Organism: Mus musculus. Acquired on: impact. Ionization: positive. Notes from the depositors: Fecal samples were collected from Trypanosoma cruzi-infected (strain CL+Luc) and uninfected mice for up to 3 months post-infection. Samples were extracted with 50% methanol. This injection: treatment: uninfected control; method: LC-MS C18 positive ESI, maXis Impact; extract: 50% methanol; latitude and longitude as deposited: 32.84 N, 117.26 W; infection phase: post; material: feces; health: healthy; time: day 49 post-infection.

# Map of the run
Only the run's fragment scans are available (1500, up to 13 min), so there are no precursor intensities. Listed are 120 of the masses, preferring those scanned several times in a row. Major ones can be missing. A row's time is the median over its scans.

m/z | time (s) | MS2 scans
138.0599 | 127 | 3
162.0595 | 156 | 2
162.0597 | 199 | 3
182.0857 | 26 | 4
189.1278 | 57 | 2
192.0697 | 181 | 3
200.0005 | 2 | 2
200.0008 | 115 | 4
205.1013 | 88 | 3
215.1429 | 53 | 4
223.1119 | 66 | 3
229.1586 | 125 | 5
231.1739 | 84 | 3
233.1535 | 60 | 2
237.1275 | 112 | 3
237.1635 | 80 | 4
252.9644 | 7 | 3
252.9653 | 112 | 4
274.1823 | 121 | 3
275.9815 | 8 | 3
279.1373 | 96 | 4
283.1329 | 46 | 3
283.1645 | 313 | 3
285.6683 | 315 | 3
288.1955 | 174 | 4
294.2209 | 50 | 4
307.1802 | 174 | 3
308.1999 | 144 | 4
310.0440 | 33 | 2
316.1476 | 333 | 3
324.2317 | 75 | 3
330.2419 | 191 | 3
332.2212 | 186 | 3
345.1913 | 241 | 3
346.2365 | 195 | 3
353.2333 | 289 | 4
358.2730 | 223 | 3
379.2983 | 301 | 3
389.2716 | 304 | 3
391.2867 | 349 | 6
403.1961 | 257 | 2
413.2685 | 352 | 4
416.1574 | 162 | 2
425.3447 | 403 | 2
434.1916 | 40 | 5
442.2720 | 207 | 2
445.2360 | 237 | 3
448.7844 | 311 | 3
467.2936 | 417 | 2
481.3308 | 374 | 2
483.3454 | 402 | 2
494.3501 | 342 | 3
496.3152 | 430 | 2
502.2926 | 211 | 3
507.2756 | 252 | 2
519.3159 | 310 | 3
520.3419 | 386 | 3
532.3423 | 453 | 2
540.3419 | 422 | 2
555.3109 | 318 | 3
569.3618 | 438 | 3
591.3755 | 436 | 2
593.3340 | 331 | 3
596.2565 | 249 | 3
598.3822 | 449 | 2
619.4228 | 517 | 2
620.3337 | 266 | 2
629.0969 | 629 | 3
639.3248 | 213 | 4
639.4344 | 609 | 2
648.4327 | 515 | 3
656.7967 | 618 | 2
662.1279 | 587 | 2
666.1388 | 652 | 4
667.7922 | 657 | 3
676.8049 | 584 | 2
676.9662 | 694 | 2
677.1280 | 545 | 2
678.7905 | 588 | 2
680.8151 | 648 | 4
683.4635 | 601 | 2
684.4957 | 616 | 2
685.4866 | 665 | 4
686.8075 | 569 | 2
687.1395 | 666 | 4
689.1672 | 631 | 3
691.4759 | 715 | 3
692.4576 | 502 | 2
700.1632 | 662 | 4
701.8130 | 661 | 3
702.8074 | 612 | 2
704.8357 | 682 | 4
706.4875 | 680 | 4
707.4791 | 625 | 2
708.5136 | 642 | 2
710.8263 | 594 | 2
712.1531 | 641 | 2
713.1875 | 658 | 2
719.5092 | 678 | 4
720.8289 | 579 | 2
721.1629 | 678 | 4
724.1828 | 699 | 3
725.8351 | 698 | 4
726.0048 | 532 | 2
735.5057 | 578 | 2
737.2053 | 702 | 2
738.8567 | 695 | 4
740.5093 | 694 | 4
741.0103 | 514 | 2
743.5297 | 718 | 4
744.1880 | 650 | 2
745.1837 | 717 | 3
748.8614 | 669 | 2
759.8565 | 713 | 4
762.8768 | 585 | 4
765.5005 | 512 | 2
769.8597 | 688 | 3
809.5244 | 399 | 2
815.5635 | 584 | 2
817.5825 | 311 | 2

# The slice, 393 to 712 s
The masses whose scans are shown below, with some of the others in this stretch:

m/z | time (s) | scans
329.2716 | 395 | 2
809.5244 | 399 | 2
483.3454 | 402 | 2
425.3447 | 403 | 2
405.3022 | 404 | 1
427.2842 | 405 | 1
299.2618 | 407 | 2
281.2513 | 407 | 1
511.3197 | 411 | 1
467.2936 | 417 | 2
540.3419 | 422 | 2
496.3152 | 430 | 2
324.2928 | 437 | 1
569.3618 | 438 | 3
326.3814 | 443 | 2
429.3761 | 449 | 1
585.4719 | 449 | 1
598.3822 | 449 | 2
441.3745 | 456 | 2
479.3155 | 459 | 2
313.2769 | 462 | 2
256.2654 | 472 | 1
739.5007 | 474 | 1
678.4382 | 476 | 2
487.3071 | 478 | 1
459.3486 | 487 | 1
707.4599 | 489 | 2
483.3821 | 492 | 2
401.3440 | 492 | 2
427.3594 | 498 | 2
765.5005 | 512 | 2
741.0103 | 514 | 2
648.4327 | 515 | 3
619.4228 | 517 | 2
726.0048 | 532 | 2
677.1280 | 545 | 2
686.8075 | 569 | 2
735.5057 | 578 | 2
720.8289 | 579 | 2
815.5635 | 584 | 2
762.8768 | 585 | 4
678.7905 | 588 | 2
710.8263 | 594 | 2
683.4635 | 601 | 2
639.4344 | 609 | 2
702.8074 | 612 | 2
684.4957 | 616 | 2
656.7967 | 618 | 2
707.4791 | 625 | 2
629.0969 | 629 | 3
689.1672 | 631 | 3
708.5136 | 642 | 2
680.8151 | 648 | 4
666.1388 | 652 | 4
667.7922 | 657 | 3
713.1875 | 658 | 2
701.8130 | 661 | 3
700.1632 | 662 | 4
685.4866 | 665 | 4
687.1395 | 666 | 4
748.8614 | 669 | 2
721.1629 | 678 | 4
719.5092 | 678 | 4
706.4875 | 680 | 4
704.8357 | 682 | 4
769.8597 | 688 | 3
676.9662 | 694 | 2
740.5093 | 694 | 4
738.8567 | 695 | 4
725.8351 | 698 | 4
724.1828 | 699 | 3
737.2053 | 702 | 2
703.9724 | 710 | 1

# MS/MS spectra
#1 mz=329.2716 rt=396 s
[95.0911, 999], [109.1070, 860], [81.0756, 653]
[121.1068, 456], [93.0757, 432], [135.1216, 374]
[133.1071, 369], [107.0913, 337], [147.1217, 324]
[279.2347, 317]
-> Ion formula C19H37O4+; adduct and structure open. Some main peaks are unassigned, so the spectrum may be mixed.

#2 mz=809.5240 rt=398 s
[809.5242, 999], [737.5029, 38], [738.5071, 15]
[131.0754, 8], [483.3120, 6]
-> Ion C39H78NaO15+, likely [M+Na]+ of C39H78O15; structure open. This ion alone may not settle the call. Estimated probability 0.71.

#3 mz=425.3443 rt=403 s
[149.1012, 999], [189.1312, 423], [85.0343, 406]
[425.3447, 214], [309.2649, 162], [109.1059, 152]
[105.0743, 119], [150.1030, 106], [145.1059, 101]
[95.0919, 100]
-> Ion formula probably C29H45O2+. Some main peaks are unassigned, so the spectrum may be mixed.

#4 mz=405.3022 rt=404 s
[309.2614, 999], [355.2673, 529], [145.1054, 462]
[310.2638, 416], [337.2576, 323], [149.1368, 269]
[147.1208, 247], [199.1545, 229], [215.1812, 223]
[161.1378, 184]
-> Ion formula C25H41O4+; adduct and structure open. A better scan would help confirm this.

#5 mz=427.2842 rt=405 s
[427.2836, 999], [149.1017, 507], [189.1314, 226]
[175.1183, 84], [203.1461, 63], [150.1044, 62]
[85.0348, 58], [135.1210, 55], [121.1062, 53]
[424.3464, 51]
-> Ion formula probably C25H40NaO4+. This ion alone may not settle the call.

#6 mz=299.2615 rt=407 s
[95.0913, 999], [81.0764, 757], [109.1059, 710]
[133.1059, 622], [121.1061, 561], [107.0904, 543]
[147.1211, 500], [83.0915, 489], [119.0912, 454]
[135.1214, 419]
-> Ion formula probably C18H35O3+. A better scan would help confirm this. Some main peaks are unassigned, so the spectrum may be mixed.

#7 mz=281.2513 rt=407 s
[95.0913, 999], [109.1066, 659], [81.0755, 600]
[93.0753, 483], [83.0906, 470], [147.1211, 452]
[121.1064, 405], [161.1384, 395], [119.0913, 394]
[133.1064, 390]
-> Ion formula C18H33O2+; adduct and structure open. Some main peaks are unassigned, so the spectrum may be mixed.

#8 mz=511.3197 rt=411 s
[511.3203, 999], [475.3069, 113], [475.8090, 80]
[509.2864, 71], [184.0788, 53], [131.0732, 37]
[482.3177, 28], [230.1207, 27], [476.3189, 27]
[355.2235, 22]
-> Ion formula probably C26H49NaO6P+. This ion alone may not settle the call.

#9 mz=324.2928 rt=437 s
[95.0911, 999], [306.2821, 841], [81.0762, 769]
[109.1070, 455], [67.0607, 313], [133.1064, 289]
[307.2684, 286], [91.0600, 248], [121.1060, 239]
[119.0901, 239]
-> Ion formula C20H38NO2+; adduct and structure open. A better scan would help confirm this. Some main peaks are unassigned, so the spectrum may be mixed.

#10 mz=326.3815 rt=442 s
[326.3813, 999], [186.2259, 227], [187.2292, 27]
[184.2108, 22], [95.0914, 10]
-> Ion formula probably C22H48N+. A better scan would help confirm this.

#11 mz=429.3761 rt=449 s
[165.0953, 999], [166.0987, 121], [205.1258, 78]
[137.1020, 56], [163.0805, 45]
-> Ion formula C29H49O2+; adduct and structure open. A better scan would help confirm this. Some main peaks are unassigned, so the spectrum may be mixed.

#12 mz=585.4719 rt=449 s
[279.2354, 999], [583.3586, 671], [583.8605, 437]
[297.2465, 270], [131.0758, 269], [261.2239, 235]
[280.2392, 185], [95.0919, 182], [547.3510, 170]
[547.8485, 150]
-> Ion formula probably C34H65O7+. A better scan would help confirm this. Some main peaks are unassigned, so the spectrum may be mixed.

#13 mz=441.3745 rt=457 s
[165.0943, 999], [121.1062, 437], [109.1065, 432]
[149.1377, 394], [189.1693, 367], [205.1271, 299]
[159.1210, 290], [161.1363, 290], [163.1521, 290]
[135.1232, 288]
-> Ion formula C30H49O2+; adduct and structure open. A better scan would help confirm this. Some main peaks are unassigned, so the spectrum may be mixed.

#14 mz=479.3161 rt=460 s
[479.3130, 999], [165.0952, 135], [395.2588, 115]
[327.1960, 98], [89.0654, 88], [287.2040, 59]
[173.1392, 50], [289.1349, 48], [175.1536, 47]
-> Ion formula probably C29H44NaO4+. A better scan would help confirm this.

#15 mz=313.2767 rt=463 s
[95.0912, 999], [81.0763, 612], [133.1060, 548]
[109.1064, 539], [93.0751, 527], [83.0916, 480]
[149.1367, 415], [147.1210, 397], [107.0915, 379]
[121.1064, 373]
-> Ion formula probably C19H37O3+. A better scan would help confirm this. Some main peaks are unassigned, so the spectrum may be mixed.

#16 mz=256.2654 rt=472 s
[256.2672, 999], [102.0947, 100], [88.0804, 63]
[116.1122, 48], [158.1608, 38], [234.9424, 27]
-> Ion formula C16H34NO+; adduct and structure open.

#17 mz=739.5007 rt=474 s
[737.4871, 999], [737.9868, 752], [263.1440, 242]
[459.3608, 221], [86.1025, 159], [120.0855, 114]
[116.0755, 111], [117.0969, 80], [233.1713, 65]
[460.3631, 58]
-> Ion formula probably C42H67N4O7+. A better scan would help confirm this.

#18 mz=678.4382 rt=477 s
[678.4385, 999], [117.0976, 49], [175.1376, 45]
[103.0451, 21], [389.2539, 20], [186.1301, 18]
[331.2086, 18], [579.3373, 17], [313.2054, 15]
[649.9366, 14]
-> Not annotated.

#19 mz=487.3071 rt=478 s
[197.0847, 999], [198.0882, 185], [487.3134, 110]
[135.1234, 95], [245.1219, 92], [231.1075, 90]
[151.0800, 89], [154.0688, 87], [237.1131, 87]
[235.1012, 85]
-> Ion formula probably C29H43O6+. Some main peaks are unassigned, so the spectrum may be mixed.

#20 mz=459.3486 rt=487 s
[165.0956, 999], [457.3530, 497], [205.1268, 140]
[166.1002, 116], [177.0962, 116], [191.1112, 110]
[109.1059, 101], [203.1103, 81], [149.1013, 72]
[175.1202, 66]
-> Ion formula C29H47O4+; adduct and structure open. A better scan would help confirm this. Some main peaks are unassigned, so the spectrum may be mixed.

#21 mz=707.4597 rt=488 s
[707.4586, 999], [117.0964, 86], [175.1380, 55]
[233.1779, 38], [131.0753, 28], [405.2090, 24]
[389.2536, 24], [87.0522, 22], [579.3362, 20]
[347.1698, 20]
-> Ion formula probably C34H68NaO13+. A better scan would help confirm this.

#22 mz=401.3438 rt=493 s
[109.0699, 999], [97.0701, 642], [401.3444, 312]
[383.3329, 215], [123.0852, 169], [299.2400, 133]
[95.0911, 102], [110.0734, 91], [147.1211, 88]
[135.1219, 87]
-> Ion C27H45O2+, likely [M+H]+ of C27H44O2; structure open. Some main peaks are unassigned, so the spectrum may be mixed.

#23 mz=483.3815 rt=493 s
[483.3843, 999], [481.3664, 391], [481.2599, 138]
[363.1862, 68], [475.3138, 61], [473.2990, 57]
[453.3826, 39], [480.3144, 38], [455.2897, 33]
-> Ion formula probably C30H52NaO3+. A better scan would help confirm this.

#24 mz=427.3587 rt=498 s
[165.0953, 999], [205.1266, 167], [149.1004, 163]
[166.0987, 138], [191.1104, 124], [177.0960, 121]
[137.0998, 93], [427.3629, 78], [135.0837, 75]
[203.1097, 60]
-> Ion formula C29H47O2+; adduct and structure open. A better scan would help confirm this. Some main peaks are unassigned, so the spectrum may be mixed.

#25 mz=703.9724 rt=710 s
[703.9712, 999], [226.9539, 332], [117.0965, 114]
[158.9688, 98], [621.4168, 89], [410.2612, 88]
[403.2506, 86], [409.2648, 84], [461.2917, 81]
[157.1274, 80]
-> Ranked ion formulas (unconfirmed): C18H21BrF2NO21+, score 1.00.

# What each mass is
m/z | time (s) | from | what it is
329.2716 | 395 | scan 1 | probably C19H37O4+ (the spectrum may be mixed)
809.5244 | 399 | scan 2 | probably C39H78O15 [M+Na]+
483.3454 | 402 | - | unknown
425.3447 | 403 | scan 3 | tentatively C29H45O2+ (the spectrum may be mixed)
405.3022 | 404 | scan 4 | probably C25H41O4+
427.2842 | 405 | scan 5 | tentatively C25H40NaO4+
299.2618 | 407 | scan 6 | tentatively C18H35O3+ (the spectrum may be mixed)
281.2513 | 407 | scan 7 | probably C18H33O2+ (the spectrum may be mixed)
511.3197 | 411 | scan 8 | tentatively C26H49NaO6P+
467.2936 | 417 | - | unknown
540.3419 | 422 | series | likely a PEG-type polymer or detergent, in a series with steps of C2H4O
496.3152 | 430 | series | likely a PEG-type polymer or detergent, in a series with steps of C2H4O
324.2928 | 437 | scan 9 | probably C20H38NO2+ (the spectrum may be mixed)
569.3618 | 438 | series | likely a PEG-type polymer or detergent, in a series with steps of C2H4O
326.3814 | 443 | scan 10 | tentatively C22H48N+
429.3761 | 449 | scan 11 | probably C29H49O2+ (the spectrum may be mixed)
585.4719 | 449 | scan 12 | tentatively C34H65O7+ (the spectrum may be mixed)
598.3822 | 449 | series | likely a PEG-type polymer or detergent, in a series with steps of C2H4O
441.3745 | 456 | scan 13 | probably C30H49O2+ (the spectrum may be mixed)
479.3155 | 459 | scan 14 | tentatively C29H44NaO4+
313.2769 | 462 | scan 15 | tentatively C19H37O3+ (the spectrum may be mixed)
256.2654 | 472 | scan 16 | probably C16H34NO+
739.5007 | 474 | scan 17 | tentatively C42H67N4O7+
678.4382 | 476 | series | likely a PEG-type polymer or detergent, in a series with steps of C2H4O
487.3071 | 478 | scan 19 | tentatively C29H43O6+ (the spectrum may be mixed)
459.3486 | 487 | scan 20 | probably C29H47O4+ (the spectrum may be mixed)
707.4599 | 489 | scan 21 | tentatively C34H68NaO13+, in a PEG-type series, so probably a contaminant
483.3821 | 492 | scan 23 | tentatively C30H52NaO3+
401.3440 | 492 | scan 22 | probably C27H44O2 [M+H]+ (the spectrum may be mixed)
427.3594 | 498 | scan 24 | probably C29H47O2+ (the spectrum may be mixed)
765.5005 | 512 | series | likely a PEG-type polymer or detergent, in a series with steps of C2H4O
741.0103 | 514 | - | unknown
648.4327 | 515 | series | likely a PEG-type polymer or detergent, in a series with steps of C2H4O
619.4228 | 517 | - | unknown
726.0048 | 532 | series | likely a PEG-type polymer or detergent, in a series with steps of C2H4O
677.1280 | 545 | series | likely a PEG-type polymer or detergent, in a series with steps of C2H4O
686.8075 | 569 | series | likely a PEG-type polymer or detergent, in a series with steps of C2H4O
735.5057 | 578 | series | likely a PEG-type polymer or detergent, in a series with steps of C2H4O
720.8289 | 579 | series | likely a PEG-type polymer or detergent, in a series with steps of C2H4O
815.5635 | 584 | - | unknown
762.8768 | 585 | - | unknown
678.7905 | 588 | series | likely a PEG-type polymer or detergent, in a series with steps of C2H4O
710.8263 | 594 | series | likely a PEG-type polymer or detergent, in a series with steps of C2H4O
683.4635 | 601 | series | likely a PEG-type polymer or detergent, in a series with steps of C2H4O
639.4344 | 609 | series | likely a PEG-type polymer or detergent, in a series with steps of C2H4O
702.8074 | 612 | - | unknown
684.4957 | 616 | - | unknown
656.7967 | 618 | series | likely a PEG-type polymer or detergent, in a series with steps of C2H4O
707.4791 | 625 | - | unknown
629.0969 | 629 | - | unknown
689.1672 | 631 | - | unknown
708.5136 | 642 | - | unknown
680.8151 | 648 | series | likely a PEG-type polymer or detergent, in a series with steps of C2H4O
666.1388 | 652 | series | likely a PEG-type polymer or detergent, in a series with steps of C2H4O
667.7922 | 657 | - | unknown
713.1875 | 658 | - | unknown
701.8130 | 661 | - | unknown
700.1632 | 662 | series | likely a PEG-type polymer or detergent, in a series with steps of C2H4O
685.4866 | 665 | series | likely a PEG-type polymer or detergent, in a series with steps of C2H4O
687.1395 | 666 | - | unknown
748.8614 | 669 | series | likely a PEG-type polymer or detergent, in a series with steps of C2H4O
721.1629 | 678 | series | likely a PEG-type polymer or detergent, in a series with steps of C2H4O
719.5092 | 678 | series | likely a PEG-type polymer or detergent, in a series with steps of C2H4O
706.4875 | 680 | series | likely a PEG-type polymer or detergent, in a series with steps of C2H4O
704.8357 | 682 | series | likely a PEG-type polymer or detergent, in a series with steps of C2H4O
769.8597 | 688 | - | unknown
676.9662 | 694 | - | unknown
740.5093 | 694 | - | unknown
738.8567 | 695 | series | likely a PEG-type polymer or detergent, in a series with steps of C2H4O
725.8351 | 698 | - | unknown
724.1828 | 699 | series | likely a PEG-type polymer or detergent, in a series with steps of C2H4O
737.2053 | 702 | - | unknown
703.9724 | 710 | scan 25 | unknown